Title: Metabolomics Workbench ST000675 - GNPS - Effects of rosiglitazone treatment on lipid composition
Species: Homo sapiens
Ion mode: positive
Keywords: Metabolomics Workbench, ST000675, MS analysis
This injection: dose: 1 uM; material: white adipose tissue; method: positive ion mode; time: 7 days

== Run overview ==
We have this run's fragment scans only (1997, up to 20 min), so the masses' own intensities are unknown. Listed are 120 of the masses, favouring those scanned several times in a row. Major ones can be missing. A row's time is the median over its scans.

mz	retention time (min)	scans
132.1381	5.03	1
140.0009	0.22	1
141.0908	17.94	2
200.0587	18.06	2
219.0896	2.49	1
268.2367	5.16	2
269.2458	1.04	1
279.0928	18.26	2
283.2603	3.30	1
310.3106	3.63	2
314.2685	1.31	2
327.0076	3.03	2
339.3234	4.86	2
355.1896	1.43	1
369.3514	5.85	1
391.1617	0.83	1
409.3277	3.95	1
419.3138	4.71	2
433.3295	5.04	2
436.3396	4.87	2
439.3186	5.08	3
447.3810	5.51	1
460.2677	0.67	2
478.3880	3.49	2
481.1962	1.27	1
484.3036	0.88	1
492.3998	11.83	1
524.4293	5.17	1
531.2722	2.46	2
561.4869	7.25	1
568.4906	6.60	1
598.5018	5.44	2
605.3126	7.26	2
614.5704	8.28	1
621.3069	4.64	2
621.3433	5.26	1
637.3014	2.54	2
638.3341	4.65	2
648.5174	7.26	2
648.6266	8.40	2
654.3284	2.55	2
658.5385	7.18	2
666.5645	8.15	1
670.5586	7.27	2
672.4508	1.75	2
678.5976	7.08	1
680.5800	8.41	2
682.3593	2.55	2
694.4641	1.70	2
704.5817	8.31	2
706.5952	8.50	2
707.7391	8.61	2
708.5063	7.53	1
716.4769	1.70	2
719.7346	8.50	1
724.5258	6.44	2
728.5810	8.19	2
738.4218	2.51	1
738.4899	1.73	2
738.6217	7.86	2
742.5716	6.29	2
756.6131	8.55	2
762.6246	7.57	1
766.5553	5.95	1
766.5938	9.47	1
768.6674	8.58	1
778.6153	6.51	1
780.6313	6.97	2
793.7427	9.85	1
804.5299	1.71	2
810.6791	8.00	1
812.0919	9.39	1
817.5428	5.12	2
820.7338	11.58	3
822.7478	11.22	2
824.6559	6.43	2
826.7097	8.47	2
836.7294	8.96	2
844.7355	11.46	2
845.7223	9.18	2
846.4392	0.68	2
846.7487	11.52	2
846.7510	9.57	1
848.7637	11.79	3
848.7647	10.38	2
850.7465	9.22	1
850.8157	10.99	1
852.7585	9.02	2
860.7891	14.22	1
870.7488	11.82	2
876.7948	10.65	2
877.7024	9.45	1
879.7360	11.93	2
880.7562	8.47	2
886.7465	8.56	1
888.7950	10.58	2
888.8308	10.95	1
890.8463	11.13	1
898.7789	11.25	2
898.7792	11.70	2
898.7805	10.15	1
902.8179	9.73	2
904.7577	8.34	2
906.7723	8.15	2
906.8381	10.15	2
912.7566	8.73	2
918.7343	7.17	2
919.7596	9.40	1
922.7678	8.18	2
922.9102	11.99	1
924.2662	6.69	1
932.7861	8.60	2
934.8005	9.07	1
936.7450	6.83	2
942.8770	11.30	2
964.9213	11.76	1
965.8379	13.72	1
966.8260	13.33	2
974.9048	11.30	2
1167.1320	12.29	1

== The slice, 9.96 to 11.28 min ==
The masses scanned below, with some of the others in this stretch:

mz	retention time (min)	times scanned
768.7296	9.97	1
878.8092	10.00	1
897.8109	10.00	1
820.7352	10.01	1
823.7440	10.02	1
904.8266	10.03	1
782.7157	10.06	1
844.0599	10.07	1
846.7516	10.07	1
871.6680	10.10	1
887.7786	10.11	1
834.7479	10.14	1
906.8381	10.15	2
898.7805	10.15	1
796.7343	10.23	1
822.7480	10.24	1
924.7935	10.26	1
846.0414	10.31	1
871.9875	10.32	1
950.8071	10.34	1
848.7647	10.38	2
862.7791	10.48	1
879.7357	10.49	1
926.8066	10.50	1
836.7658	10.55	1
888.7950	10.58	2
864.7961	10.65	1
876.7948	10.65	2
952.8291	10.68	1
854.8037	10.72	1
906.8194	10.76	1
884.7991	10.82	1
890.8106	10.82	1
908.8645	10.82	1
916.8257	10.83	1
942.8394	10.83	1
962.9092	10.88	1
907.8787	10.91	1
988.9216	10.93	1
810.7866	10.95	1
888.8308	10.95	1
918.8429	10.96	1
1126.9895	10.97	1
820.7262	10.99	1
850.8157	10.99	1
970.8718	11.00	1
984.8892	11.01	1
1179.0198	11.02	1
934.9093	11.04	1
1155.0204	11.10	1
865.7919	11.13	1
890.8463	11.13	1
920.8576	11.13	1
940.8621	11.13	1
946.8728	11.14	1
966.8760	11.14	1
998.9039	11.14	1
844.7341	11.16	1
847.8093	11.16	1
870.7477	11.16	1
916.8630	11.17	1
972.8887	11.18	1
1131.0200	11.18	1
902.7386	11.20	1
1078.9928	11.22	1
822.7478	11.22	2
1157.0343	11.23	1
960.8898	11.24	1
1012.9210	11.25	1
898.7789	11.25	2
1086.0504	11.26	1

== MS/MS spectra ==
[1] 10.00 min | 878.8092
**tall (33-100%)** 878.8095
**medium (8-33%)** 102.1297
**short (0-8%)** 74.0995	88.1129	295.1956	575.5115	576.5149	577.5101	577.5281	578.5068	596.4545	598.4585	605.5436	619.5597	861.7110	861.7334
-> Best ion formula, uncertain: C55H108NO6+. A better scan would help confirm this.

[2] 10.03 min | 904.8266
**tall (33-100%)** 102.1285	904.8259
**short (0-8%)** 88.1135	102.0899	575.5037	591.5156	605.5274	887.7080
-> Best ion formula, uncertain: C57H110NO6+. (p = 0.72)

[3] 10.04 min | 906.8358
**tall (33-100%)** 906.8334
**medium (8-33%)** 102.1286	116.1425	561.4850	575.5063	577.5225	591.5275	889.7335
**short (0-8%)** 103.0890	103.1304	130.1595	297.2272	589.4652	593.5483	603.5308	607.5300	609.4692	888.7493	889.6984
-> Best ion formula, uncertain: C57H110NO6+. The selected precursor is its M+2 isotope peak. (p = 0.65)

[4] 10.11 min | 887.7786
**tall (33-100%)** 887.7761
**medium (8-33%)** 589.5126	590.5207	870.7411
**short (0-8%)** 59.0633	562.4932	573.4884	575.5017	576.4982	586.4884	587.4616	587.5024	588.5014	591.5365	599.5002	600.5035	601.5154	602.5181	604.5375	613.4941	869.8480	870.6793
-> Composition C55H103N2O6+; not identified further. This ion alone may not settle the call. (p = 0.94).
Assigned peaks: m/z 887.7761 C55H103N2O6+ precursor; m/z 602.5181 C38H68NO4+; m/z 600.5035 C38H66NO4+; m/z 591.5365 C38H71O4+; m/z 589.5126 C33H69N2O6+; m/z 588.5014 C37H66NO4+; m/z 587.4616 C37H63O5+; m/z 576.4982 C36H66NO4+

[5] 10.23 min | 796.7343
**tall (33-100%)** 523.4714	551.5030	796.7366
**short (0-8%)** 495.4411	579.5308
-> Likely formula C49H94O6 ([M+NH4]+, ion C49H98NO6+). (p = 1.00). Likely class: Glycerolipids.
Assigned peaks: m/z 796.7366 C49H98NO6+ precursor; m/z 551.5030 C35H67O4+; m/z 523.4714 C33H63O4+; m/z 495.4411 C31H59O4+

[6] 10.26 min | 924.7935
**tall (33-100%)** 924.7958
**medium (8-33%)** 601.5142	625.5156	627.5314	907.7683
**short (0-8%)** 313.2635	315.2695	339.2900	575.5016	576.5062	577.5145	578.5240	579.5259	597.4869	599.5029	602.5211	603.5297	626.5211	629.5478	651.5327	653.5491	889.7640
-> triacylglycerol; TG 56:6; C59H102O6; [M+NH4]+.
Assigned peaks: m/z 924.7958 C59H106NO6+ precursor; m/z 907.7683 C59H103O6+ loss of NH3; m/z 889.7640 C59H101O5+ loss of H2O + NH3; m/z 653.5491 C43H73O4+; m/z 651.5327 C43H71O4+; m/z 629.5478 C41H73O4+; m/z 627.5314 C41H71O4+; m/z 625.5156 C41H69O4+; m/z 603.5297 C39H71O4+; m/z 601.5142 C39H69O4+; m/z 599.5029 C39H67O4+; m/z 577.5145 C37H69O4+; m/z 575.5016 C37H67O4+; m/z 339.2900 C21H39O3+; m/z 315.2695 C22H35O+

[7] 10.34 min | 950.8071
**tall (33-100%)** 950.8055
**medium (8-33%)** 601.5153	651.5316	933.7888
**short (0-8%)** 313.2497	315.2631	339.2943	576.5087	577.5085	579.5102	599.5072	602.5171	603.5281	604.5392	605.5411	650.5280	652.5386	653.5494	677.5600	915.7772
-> Level 3: TG 58:7 | C61H104O6 | [M+NH4]+.
Assigned peaks: m/z 933.7888 C61H105O6+ loss of NH3; m/z 915.7772 C61H103O5+ loss of H2O + NH3; m/z 653.5494 C43H73O4+; m/z 651.5316 C43H71O4+; m/z 601.5153 C39H69O4+

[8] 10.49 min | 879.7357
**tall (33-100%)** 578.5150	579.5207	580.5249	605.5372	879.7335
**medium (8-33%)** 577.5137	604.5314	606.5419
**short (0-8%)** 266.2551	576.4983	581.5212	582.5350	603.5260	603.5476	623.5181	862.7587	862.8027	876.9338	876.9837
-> Composition C55H100NaO6+; not identified further. This ion alone may not settle the call.

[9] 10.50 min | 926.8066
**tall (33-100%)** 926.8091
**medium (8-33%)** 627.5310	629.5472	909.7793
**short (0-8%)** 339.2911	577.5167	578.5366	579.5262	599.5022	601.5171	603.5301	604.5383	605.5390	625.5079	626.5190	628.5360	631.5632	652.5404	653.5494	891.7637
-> Likely formula C59H104O6 ([M+NH4]+, ion C59H108NO6+). (p = 0.99). Likely class: Glycerolipids.
Assigned peaks: m/z 926.8091 C59H108NO6+ precursor; m/z 653.5494 C43H73O4+; m/z 631.5632 C41H75O4+; m/z 629.5472 C41H73O4+; m/z 627.5310 C41H71O4+; m/z 626.5190 C40H68NO4+; m/z 603.5301 C39H71O4+; m/z 601.5171 C39H69O4+; m/z 599.5022 C39H67O4+; m/z 577.5167 C37H69O4+

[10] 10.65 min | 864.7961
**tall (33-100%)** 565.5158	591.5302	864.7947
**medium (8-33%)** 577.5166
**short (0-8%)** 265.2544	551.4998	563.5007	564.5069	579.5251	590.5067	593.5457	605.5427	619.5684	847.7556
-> Lipid: TG 51:1 (C54H102O6, [M+NH4]+).
Assigned peaks: m/z 864.7947 C54H106NO6+ precursor; m/z 591.5302 C38H71O4+; m/z 577.5166 C37H69O4+; m/z 565.5158 C36H69O4+; m/z 563.5007 C36H67O4+

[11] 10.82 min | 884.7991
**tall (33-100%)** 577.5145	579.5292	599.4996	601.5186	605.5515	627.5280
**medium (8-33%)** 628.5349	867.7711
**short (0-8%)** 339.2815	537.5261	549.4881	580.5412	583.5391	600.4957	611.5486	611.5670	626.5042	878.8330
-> Best ion formula, uncertain: C55H107NNaO5+. This ion alone may not settle the call. (p = 0.89).
Assigned peaks: m/z 867.7711 C55H104NaO5+ loss of NH3; m/z 627.5280 C39H72NaO4+; m/z 601.5186 C37H70NaO4+; m/z 600.4957 C36H67NNaO4+; m/z 599.4996 C37H68NaO4+; m/z 579.5292 C35H72NaO4+; m/z 537.5261 C35H69O3+

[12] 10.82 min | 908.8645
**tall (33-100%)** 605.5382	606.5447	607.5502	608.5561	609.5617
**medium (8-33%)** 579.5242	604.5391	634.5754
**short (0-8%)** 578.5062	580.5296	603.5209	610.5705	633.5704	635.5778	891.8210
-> Composition C57H114NO6+; not identified further.

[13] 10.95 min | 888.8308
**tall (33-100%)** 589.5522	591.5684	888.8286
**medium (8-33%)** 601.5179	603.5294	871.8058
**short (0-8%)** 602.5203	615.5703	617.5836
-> Neutral losses: NH3 to 871.8058. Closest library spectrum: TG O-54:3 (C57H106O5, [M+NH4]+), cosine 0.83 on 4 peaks; too weak to name it.

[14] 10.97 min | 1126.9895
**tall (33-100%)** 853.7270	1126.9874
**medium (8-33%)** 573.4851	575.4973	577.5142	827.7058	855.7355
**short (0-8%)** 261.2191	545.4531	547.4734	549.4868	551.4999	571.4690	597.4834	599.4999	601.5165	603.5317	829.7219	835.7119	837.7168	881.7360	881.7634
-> Best ion formula, uncertain: C71H132NO8+. (p = 0.67). Likely class: Glycerolipids.
Assigned peaks: m/z 1126.9874 C71H132NO8+ precursor; m/z 881.7634 C57H101O6+; m/z 853.7270 C55H97O6+; m/z 829.7219 C53H97O6+; m/z 827.7058 C53H95O6+; m/z 261.2191 C18H29O+

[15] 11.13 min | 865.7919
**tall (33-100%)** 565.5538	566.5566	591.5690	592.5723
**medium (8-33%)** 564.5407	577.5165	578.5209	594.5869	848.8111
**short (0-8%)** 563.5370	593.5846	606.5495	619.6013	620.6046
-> Best ion formula, uncertain: C53H105N2O6+. This ion alone may not settle the call.

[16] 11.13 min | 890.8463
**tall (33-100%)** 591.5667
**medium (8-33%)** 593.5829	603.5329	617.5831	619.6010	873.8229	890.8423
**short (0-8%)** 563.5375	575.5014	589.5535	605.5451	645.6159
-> Best ion formula, uncertain: C57H112NO5+.
Assigned peaks: m/z 873.8229 C57H109O5+ loss of NH3; m/z 619.6010 C41H79O3+; m/z 617.5831 C41H77O3+; m/z 593.5829 C39H77O3+; m/z 591.5667 C39H75O3+; m/z 589.5535 C39H73O3+

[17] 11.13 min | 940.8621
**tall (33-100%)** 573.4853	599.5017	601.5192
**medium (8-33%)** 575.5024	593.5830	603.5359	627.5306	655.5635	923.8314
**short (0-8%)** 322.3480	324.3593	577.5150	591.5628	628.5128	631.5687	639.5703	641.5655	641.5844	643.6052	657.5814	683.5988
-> Likely formula C61H110O5 ([M+NH4]+, ion C61H114NO5+). (p = 0.76).
Assigned peaks: m/z 657.5814 C43H77O4+; m/z 655.5635 C43H75O4+; m/z 639.5703 C43H75O3+; m/z 627.5306 C41H71O4+; m/z 603.5359 C39H71O4+; m/z 601.5192 C39H69O4+; m/z 599.5017 C39H67O4+; m/z 593.5830 C39H77O3+; m/z 577.5150 C37H69O4+; m/z 575.5024 C37H67O4+; m/z 573.4853 C37H65O4+; m/z 322.3480 C22H44N+

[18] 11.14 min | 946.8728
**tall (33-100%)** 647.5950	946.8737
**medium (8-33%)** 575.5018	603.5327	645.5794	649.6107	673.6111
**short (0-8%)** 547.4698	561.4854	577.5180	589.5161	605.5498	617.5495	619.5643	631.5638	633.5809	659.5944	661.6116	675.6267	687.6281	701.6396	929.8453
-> [M+NH4]+ of TG 57:2, C60H112O6 (rule-based lipid annotation).
Assigned peaks: m/z 946.8737 C60H116NO6+ precursor; m/z 929.8453 C60H113O6+ loss of NH3; m/z 701.6396 C46H85O4+; m/z 675.6267 C44H83O4+; m/z 673.6111 C44H81O4+; m/z 661.6116 C43H81O4+; m/z 659.5944 C43H79O4+; m/z 649.6107 C42H81O4+; m/z 647.5950 C42H79O4+; m/z 645.5794 C42H77O4+; m/z 633.5809 C41H77O4+; m/z 631.5638 C41H75O4+; m/z 619.5643 C40H75O4+; m/z 617.5495 C40H73O4+; m/z 605.5498 C39H73O4+; m/z 603.5327 C39H71O4+; m/z 589.5161 C38H69O4+; m/z 577.5180 C37H69O4+; m/z 575.5018 C37H67O4+; m/z 547.4698 C35H63O4+

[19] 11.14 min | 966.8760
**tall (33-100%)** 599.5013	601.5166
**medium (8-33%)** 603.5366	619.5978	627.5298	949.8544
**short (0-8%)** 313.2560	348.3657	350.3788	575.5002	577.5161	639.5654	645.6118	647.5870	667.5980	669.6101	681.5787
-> Likely formula C63H112O5 ([M+NH4]+, ion C63H116NO5+). (p = 0.91). Likely class: Glycerolipids.
Assigned peaks: m/z 949.8544 C63H113O5+ loss of NH3; m/z 667.5980 C45H79O3+; m/z 627.5298 C41H71O4+; m/z 619.5978 C41H79O3+; m/z 603.5366 C39H71O4+; m/z 601.5166 C39H69O4+; m/z 599.5013 C39H67O4+

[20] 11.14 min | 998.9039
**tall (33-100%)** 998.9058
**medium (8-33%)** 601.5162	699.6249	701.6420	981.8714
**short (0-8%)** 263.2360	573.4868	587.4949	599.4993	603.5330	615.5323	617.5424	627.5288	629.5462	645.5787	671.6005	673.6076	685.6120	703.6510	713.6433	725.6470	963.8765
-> Composition C64H120NO6+; not identified further. (p = 0.99). Likely class: Glycerolipids.
Assigned peaks: m/z 998.9058 C64H120NO6+ precursor; m/z 701.6420 C46H85O4+; m/z 699.6249 C46H83O4+; m/z 685.6120 C45H81O4+; m/z 673.6076 C44H81O4+; m/z 671.6005 C44H79O4+; m/z 629.5462 C41H73O4+; m/z 615.5323 C40H71O4+; m/z 603.5330 C39H71O4+; m/z 601.5162 C39H69O4+; m/z 599.4993 C39H67O4+

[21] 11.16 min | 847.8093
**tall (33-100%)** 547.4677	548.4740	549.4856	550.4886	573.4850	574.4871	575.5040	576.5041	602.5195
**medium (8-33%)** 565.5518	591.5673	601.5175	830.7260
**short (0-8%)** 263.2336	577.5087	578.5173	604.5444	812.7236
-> Best ion formula, uncertain: C55H107O5+. This ion alone may not settle the call.

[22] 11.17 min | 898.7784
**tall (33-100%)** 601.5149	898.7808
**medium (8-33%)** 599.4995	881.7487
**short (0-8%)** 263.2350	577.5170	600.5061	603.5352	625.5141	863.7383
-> Composition C57H104NO6+; not identified further. (p = 0.99). Likely class: Glycerolipids.
Assigned peaks: m/z 898.7808 C57H104NO6+ precursor; m/z 603.5352 C39H71O4+; m/z 601.5149 C39H69O4+; m/z 599.4995 C39H67O4+; m/z 577.5170 C37H69O4+

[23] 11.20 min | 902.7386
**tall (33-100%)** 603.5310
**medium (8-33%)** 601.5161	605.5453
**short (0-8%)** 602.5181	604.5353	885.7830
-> Likely formula C55H96O8 ([M+NH4]+, ion C55H100NO8+). (p = 0.88).
Assigned peaks: m/z 605.5453 C39H73O4+; m/z 603.5310 C39H71O4+; m/z 601.5161 C39H69O4+

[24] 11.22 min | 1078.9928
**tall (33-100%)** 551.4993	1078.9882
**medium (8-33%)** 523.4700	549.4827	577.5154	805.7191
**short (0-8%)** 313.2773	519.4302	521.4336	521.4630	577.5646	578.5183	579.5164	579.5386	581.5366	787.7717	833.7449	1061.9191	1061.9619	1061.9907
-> Composition C67H132NO8+; not identified further.

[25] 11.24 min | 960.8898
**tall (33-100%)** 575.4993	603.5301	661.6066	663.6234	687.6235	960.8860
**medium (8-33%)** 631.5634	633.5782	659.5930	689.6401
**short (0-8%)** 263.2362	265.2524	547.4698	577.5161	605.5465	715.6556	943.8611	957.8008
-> Level 3: TG 58:2 | C61H114O6 | [M+NH4]+.
Assigned peaks: m/z 960.8860 C61H118NO6+ precursor; m/z 943.8611 C61H115O6+ loss of NH3; m/z 689.6401 C45H85O4+; m/z 687.6235 C45H83O4+; m/z 663.6234 C43H83O4+; m/z 659.5930 C43H79O4+; m/z 633.5782 C41H77O4+; m/z 631.5634 C41H75O4+; m/z 605.5465 C39H73O4+; m/z 603.5301 C39H71O4+; m/z 577.5161 C37H69O4+; m/z 575.4993 C37H67O4+

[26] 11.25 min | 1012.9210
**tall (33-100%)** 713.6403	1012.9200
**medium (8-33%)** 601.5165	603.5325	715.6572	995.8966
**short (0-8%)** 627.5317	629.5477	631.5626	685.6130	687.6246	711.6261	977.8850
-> Level 3: TG 62:4 | C65H118O6 | [M+NH4]+. Sum composition; the individual chains are not resolved.
Assigned peaks: m/z 1012.9200 C65H122NO6+ precursor; m/z 995.8966 C65H119O6+ loss of NH3; m/z 715.6572 C47H87O4+; m/z 713.6403 C47H85O4+; m/z 711.6261 C47H83O4+; m/z 687.6246 C45H83O4+; m/z 685.6130 C45H81O4+; m/z 629.5477 C41H73O4+; m/z 603.5325 C39H71O4+; m/z 601.5165 C39H69O4+

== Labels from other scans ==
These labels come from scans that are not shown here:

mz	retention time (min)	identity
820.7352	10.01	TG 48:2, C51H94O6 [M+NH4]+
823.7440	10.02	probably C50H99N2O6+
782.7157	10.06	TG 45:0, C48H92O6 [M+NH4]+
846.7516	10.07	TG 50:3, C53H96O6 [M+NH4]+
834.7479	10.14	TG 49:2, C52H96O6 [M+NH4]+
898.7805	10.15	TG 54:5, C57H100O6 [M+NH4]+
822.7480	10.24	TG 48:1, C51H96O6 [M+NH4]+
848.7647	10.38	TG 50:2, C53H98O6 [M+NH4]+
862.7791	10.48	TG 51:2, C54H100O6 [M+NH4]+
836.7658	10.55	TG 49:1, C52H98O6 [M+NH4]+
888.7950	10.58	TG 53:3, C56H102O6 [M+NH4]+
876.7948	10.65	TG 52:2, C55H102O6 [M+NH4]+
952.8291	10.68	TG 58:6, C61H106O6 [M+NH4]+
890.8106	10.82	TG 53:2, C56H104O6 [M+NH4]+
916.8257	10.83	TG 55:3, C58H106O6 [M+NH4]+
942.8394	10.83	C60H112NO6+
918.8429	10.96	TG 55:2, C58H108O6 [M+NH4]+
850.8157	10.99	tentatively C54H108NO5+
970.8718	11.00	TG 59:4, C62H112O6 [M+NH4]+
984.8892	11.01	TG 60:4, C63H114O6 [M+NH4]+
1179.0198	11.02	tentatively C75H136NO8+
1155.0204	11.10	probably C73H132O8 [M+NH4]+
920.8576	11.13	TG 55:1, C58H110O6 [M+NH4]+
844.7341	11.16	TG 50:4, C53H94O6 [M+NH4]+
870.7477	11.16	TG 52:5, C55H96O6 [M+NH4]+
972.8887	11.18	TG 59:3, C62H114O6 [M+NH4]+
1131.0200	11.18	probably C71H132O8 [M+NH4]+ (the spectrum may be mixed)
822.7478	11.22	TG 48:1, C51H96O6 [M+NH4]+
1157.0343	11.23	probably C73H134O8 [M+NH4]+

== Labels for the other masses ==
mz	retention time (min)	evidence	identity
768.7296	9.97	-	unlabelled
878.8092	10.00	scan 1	tentatively C55H108NO6+
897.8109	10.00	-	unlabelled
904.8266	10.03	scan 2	tentatively C57H110NO6+
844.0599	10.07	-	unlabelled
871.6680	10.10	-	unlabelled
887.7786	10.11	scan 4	probably C55H103N2O6+
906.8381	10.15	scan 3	perhaps an isotope peak of C57H110NO6+
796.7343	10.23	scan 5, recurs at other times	probably C49H94O6 [M+NH4]+ (perhaps background, or a peak's tail)
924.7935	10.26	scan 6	TG 56:6, C59H102O6 [M+NH4]+
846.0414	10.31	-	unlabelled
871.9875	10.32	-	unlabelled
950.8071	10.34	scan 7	TG 58:7, C61H104O6 [M+NH4]+
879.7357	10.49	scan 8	probably C55H100NaO6+
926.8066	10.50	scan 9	probably C59H104O6 [M+NH4]+
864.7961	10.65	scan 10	TG 51:1, C54H102O6 [M+NH4]+
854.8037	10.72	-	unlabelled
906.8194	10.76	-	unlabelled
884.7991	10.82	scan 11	tentatively C55H107NNaO5+
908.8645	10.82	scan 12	probably C57H114NO6+
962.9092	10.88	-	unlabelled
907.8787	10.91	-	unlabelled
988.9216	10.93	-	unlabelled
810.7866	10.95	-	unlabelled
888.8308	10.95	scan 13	unlabelled
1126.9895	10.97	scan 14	tentatively C71H132NO8+
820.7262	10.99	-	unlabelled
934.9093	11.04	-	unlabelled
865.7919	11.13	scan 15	tentatively C53H105N2O6+
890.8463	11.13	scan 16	tentatively C57H112NO5+
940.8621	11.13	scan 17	probably C61H110O5 [M+NH4]+
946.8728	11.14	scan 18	TG 57:2, C60H112O6 [M+NH4]+
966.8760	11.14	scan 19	probably C63H112O5 [M+NH4]+
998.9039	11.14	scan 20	C64H120NO6+
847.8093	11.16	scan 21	tentatively C55H107O5+
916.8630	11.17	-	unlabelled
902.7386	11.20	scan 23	probably C55H96O8 [M+NH4]+
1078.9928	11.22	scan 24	probably C67H132NO8+
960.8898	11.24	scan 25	TG 58:2, C61H114O6 [M+NH4]+
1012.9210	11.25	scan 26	TG 62:4, C65H118O6 [M+NH4]+
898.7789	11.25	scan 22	C57H104NO6+
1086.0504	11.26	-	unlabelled